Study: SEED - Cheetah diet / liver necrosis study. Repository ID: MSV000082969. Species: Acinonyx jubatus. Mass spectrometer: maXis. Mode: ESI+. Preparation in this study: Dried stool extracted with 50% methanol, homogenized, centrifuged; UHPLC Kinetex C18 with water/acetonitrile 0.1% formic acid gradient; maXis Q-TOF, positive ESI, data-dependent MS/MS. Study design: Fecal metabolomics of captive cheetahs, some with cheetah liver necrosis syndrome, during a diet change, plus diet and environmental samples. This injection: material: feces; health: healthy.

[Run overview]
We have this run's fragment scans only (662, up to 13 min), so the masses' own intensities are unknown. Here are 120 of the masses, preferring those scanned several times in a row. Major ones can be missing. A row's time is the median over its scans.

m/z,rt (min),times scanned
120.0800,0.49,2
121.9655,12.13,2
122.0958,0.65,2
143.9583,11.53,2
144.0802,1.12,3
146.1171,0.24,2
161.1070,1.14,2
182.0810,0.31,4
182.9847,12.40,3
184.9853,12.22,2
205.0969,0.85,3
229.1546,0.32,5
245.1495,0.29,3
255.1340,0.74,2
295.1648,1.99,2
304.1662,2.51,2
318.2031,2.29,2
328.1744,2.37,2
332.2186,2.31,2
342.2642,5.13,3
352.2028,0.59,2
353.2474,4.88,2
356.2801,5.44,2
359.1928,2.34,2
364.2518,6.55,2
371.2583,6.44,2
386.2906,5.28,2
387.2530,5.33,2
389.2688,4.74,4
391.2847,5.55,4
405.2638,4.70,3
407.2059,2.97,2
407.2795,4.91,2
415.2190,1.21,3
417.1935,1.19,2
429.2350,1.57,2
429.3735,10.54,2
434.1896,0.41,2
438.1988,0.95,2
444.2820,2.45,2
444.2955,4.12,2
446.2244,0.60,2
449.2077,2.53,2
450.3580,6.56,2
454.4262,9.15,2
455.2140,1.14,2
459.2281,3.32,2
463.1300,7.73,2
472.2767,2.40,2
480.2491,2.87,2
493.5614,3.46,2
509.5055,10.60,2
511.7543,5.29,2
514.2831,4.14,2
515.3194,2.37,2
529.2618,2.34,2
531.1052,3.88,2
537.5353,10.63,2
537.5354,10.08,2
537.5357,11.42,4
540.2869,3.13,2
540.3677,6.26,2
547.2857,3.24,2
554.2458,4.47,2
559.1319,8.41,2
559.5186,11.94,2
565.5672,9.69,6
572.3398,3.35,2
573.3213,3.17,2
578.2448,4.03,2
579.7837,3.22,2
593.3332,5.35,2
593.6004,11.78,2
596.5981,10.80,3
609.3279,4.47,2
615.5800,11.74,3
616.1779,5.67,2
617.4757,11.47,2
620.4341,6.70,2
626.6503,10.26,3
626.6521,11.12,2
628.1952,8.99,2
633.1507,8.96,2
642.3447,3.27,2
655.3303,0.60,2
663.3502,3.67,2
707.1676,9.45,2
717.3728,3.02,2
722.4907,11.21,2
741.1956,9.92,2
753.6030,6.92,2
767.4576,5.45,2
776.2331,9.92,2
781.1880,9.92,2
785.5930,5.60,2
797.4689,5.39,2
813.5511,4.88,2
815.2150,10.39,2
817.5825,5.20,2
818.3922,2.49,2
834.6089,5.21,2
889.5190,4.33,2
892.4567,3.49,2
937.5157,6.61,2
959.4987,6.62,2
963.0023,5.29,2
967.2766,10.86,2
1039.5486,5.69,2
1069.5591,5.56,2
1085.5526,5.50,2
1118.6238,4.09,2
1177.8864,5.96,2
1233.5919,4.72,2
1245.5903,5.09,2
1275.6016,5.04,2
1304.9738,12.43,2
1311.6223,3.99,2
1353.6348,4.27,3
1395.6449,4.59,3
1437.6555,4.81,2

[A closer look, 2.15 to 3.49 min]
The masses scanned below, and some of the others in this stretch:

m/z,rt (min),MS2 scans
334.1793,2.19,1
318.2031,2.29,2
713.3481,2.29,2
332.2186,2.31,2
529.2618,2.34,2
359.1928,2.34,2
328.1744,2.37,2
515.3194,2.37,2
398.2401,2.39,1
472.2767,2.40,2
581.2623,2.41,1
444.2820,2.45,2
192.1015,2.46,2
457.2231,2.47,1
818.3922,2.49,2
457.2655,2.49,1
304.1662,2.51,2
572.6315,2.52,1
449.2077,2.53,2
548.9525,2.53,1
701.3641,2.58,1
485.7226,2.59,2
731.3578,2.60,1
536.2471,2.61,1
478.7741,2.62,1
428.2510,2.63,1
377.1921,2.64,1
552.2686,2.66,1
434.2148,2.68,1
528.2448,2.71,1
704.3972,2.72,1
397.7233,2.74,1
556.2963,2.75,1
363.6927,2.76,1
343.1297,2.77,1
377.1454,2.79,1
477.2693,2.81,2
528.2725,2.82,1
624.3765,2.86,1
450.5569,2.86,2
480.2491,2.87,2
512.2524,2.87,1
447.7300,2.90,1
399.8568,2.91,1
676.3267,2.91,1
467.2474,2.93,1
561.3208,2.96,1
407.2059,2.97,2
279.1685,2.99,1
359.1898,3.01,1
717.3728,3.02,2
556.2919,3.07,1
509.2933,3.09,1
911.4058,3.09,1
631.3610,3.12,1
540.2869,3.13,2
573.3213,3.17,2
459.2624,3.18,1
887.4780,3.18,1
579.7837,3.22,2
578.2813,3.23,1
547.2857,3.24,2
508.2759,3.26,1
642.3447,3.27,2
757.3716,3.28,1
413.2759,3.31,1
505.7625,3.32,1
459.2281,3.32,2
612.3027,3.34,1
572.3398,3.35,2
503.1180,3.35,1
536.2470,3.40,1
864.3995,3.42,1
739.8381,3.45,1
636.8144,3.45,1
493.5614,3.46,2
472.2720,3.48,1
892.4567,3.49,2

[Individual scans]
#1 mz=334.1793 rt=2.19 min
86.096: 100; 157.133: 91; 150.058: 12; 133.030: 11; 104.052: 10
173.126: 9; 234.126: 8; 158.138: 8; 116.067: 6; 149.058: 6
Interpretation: [M+H]+ of C14H27N3O4S; a weak lead is Ala-Leu-Met, CSCCC(NC(=O)C(CC(C)C)NC(=O)C(C)N)C(=O)O or something close to it.
Peak formulas, by exact mass: 86.096 = C5H12N+; 104.052 = C4H10NS+; 150.058 = C5H12NO2S+; 157.133 = C8H17N2O+; 234.126 = C9H20N3O2S+
Structure candidates for C14H27N3O4S [M+H]+, most likely first: Ala-Leu-Met, CSCCC(NC(=O)C(CC(C)C)NC(=O)C(C)N)C(=O)O 0.20; Ala-Ile-Met, CCC(C)C(NC(=O)C(C)N)C(=O)NC(CCSC)C(=O)O 0.12; something else 0.68

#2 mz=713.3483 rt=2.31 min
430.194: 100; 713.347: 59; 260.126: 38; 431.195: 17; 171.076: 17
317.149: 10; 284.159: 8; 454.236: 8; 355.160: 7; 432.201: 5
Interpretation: Best ion formula, uncertain: C30H49N8O12+.
Peak formulas, by exact mass: 171.076 = C7H11N2O3+; 284.159 = C13H22N3O4+; 713.347 = precursor

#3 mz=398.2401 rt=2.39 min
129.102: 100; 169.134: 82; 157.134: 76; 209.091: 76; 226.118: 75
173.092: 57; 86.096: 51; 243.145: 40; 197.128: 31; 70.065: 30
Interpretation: By mass alone: 129.102 C6H13N2O+, 86.096 C5H12N+, 70.065 C4H8N+. Often a marker: 86.096 (leucine or isoleucine immonium), 70.065 (proline immonium); isomers are possible.

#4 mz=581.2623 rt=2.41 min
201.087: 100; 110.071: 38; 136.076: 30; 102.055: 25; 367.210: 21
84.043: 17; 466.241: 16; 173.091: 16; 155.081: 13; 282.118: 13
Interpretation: By mass alone: 173.091 C7H13N2O3+, 136.076 C8H10NO+, 110.071 C5H8N3+, 102.055 C4H8NO2+. Often a marker: 136.076 (tyrosine immonium), 110.071 (histidine immonium); isomers are possible.

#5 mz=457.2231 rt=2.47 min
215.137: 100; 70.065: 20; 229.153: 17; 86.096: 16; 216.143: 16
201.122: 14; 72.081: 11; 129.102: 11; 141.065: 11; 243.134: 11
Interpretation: By mass alone: 141.065 C6H9N2O2+, 129.102 C6H13N2O+, 86.096 C5H12N+, 72.081 C4H10N+, 70.065 C4H8N+. Often a marker: 86.096 (leucine or isoleucine immonium), 70.065 (proline immonium); isomers are possible.

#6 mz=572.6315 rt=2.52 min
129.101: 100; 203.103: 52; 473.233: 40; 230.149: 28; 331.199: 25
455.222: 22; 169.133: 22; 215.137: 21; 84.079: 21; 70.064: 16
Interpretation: By mass alone: 169.133 C9H17N2O+.

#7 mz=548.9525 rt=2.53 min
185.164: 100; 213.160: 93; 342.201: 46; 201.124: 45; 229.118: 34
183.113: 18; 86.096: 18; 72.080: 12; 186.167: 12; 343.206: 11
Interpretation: By mass alone: 86.096 C5H12N+. Often a marker: 86.096 (leucine or isoleucine immonium); isomers are possible.

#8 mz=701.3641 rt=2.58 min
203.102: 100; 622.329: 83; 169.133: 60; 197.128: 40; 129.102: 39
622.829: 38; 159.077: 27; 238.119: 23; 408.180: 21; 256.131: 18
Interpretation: By mass alone: 129.102 C6H13N2O+.

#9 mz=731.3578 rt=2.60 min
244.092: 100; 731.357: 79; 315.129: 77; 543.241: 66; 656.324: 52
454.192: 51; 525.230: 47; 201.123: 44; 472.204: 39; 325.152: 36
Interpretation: Ion C30H51N8O13+, likely [M+H]+ of C30H50N8O13; structure open.
Peak formulas, by exact mass: 201.123 = C9H17N2O3+; 325.152 = C15H17N8O+; 656.324 = C28H46N7O11+; 731.357 = precursor

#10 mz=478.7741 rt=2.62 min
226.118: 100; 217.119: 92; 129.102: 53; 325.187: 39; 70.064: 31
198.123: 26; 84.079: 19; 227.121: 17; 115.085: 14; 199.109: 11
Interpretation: By mass alone: 129.102 C6H13N2O+, 70.064 C4H8N+. Often a marker: 70.064 (proline immonium); isomers are possible.

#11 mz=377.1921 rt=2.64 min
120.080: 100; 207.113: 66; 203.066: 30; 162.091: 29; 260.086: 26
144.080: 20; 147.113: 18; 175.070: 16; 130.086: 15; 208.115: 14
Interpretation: By mass alone: 147.113 C6H15N2O2+, 144.080 C10H10N+, 130.086 C6H12NO2+, 120.080 C8H10N+. Often a marker: 120.080 (phenylalanine immonium); isomers are possible.

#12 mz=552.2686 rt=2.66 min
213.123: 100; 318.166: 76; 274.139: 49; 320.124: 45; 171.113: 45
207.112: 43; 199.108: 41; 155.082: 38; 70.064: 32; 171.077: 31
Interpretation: By mass alone: 171.113 C8H15N2O2+.

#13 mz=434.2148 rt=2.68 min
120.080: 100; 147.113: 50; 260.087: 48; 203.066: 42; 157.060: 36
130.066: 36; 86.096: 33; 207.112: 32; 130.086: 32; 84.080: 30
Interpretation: By mass alone: 157.060 C6H9N2O3+, 147.113 C6H15N2O2+, 130.086 C6H12NO2+, 120.080 C8H10N+, 86.096 C5H12N+. Often a marker: 120.080 (phenylalanine immonium), 86.096 (leucine or isoleucine immonium); isomers are possible.

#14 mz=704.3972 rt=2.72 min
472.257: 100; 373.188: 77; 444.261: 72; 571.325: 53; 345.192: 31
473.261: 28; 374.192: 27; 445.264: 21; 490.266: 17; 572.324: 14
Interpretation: Unknown.

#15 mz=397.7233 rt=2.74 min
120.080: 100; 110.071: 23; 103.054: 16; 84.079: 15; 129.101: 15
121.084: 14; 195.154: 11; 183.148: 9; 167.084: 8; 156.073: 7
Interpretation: By mass alone: 120.080 C8H10N+, 110.071 C5H8N3+, 103.054 C8H7+. Often a marker: 120.080 (phenylalanine immonium), 110.071 (histidine immonium); isomers are possible.

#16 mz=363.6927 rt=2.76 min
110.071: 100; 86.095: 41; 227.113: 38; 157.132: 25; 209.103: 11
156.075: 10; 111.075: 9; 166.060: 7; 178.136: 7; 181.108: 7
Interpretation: By mass alone: 110.071 C5H8N3+. Often a marker: 110.071 (histidine immonium); isomers are possible.

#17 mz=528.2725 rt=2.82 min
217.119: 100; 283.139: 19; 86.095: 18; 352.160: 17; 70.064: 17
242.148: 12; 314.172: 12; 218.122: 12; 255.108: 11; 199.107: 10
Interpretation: By mass alone: 70.064 C4H8N+. Often a marker: 70.064 (proline immonium); isomers are possible.

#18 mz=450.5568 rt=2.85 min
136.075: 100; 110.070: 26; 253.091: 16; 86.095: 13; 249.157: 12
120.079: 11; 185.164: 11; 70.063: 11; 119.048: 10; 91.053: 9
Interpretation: By mass alone: 136.075 C8H10NO+, 91.053 C7H7+. Often a marker: 136.075 (tyrosine immonium); isomers are possible.

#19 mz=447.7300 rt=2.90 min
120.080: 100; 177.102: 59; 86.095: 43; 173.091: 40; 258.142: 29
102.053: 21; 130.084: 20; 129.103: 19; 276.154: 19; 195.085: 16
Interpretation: By mass alone: 173.091 C7H13N2O3+, 120.080 C8H10N+. Often a marker: 120.080 (phenylalanine immonium); isomers are possible.

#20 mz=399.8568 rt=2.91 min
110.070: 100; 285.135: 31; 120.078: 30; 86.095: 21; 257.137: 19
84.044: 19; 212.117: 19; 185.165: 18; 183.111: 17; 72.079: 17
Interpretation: By mass alone: 86.095 C5H12N+, 84.044 C4H6NO+. Often a marker: 86.095 (leucine or isoleucine immonium), 84.044 (glutamate or glutamine fragment); isomers are possible.

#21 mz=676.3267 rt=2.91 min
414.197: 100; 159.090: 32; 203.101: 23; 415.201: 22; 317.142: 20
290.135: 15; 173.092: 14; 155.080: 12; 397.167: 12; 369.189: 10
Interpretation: Ion C31H46N7O10+, likely [M+H]+ of C31H45N7O10; structure open.
Peak formulas, by exact mass: 155.080 = C5H9N5O+•; 159.090 = C10H11N2+; 173.092 = C7H13N2O3+; 203.101 = C8H15N2O4+; 369.189 = C19H29O7+; 397.167 = C12H25N6O9+; 414.197 = C17H28N5O7+

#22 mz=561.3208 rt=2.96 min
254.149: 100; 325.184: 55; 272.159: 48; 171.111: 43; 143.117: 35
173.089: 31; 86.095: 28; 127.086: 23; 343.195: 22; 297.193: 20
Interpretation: Best ion formula, uncertain: C24H45N6O9+.
Peak formulas, by exact mass: 127.086 = C6H11N2O+; 143.117 = C7H15N2O+; 254.149 = C12H20N3O3+; 272.159 = C12H22N3O4+; 325.184 = C14H29O8+

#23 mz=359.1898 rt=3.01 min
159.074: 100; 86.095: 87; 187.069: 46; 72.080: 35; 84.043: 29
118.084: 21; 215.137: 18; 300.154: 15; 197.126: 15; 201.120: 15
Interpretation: No confident match or formula.

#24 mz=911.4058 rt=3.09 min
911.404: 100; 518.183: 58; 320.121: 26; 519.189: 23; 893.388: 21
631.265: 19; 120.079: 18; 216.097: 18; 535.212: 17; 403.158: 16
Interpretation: Best ion formula, uncertain: C38H59N10O16+.
Peak formulas, by exact mass: 216.097 = C8H14N3O4+; 320.121 = C11H14N9O3+; 911.404 = precursor

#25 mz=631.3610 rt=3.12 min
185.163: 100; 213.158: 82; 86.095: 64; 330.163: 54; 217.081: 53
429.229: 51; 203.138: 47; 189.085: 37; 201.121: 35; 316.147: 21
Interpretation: Unknown.

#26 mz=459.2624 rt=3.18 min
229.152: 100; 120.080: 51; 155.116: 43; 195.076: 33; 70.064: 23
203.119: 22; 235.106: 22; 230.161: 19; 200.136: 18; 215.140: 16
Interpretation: Best ion formula, uncertain: C21H39N4O5S+. This scan alone may not settle the call.

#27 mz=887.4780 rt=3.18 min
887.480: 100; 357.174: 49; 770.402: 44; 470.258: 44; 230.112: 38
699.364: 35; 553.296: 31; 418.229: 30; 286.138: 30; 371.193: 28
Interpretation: Best ion formula, uncertain: C38H67N10O14+.
Peak formulas, by exact mass: 230.112 = C9H16N3O4+; 286.138 = C12H20N3O5+; 371.193 = C17H23N8O2+; 887.480 = precursor

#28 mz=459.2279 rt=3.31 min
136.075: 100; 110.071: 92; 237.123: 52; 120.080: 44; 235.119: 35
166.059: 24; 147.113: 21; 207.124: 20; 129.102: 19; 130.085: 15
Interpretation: By mass alone: 147.113 C6H15N2O2+, 136.075 C8H10NO+, 129.102 C6H13N2O+, 120.080 C8H10N+, 110.071 C5H8N3+. Often a marker: 136.075 (tyrosine immonium), 120.080 (phenylalanine immonium), 110.071 (histidine immonium); isomers are possible.

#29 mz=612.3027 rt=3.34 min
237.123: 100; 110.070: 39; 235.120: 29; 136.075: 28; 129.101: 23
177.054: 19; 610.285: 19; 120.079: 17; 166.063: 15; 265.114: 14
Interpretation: By mass alone: 136.075 C8H10NO+. Often a marker: 136.075 (tyrosine immonium); isomers are possible.

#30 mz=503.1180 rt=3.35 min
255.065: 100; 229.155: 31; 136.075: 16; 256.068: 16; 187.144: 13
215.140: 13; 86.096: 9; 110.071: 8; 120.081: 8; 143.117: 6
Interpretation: [M+H]+ of C24H22O12; a weak lead is Malonyldaidzin, O=C(O)CC(=O)OCC1OC(Oc2ccc3c(=O)c(-c4ccc(O)cc4)coc3c2)C(O)C(O)C1O or something close to it.
Peak formulas, by exact mass: 255.065 = C15H11O4+

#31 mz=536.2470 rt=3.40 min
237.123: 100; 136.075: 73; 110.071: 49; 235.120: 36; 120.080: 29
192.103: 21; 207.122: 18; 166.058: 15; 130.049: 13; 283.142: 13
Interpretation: By mass alone: 136.075 C8H10NO+, 130.049 C5H8NO3+, 110.071 C5H8N3+. Often a marker: 136.075 (tyrosine immonium), 110.071 (histidine immonium); isomers are possible.

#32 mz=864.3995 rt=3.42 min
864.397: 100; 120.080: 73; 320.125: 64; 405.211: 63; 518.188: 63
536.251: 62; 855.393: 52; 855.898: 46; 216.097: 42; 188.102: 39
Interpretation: By mass alone: 120.080 C8H10N+. Often a marker: 120.080 (phenylalanine immonium); isomers are possible.

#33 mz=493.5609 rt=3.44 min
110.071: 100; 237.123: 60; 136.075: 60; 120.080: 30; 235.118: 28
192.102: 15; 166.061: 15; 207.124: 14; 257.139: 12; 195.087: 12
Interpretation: By mass alone: 136.075 C8H10NO+, 120.080 C8H10N+, 110.071 C5H8N3+. Often a marker: 136.075 (tyrosine immonium), 120.080 (phenylalanine immonium), 110.071 (histidine immonium); isomers are possible.

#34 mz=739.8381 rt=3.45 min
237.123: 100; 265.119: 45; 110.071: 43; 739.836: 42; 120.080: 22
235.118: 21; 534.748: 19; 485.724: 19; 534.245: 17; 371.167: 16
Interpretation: By mass alone: 120.080 C8H10N+, 110.071 C5H8N3+. Often a marker: 120.080 (phenylalanine immonium), 110.071 (histidine immonium); isomers are possible.

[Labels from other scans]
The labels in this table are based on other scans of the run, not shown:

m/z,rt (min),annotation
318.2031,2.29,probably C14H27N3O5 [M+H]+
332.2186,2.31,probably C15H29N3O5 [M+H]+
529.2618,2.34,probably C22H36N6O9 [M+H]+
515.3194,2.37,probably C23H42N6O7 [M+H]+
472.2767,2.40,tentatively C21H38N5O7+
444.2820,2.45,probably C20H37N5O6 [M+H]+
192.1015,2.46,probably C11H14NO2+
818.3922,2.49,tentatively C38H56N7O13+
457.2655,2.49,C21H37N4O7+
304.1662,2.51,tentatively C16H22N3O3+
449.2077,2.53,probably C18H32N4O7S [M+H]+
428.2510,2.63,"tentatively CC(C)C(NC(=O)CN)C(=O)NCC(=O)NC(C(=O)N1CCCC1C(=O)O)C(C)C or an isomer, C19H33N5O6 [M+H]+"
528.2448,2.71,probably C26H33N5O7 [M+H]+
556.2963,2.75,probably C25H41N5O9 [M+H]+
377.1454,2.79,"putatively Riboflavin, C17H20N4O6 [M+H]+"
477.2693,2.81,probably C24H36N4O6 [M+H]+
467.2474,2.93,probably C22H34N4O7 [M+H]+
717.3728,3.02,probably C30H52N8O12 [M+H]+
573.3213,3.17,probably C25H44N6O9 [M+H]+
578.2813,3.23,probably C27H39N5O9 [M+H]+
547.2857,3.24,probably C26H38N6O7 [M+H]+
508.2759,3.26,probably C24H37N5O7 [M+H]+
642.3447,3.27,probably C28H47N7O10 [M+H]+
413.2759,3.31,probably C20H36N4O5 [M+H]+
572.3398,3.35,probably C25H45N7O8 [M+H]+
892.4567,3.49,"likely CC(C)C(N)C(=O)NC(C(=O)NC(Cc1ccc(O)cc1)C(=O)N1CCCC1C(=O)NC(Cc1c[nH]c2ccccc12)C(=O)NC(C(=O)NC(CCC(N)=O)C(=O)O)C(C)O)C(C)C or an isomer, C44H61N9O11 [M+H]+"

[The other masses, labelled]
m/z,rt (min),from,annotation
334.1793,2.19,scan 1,"tentatively Ala-Leu-Met or an isomer, C14H27N3O4S [M+H]+"
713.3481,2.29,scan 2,tentatively C30H49N8O12+
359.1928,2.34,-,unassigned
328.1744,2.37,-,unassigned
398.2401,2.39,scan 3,unassigned
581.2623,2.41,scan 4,unassigned
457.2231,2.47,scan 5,unassigned
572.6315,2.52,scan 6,unassigned
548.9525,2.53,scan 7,unassigned
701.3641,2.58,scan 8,unassigned
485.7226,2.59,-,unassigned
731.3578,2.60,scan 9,probably C30H50N8O13 [M+H]+
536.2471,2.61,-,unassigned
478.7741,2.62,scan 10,unassigned
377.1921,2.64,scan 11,unassigned
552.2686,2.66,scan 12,unassigned
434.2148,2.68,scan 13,unassigned
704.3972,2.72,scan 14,unassigned
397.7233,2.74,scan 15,unassigned
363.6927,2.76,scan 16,unassigned
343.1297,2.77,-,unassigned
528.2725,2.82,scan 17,unassigned
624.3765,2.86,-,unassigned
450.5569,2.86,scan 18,unassigned
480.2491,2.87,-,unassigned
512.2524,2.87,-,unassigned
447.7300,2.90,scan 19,unassigned
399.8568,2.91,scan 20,unassigned
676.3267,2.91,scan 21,probably C31H45N7O10 [M+H]+
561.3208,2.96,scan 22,tentatively C24H45N6O9+
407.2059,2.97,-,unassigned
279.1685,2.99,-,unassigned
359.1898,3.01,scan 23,unassigned
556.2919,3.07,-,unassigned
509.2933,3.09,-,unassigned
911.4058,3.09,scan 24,tentatively C38H59N10O16+
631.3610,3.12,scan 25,unassigned
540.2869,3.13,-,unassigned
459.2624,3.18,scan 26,tentatively C21H39N4O5S+
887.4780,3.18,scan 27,tentatively C38H67N10O14+
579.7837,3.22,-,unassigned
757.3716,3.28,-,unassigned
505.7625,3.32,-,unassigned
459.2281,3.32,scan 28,unassigned
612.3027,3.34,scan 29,unassigned
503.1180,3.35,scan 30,"tentatively Malonyldaidzin or an isomer, C24H22O12 [M+H]+"
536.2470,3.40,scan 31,unassigned
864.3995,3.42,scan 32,unassigned
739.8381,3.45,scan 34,unassigned
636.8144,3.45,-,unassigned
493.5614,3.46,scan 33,unassigned
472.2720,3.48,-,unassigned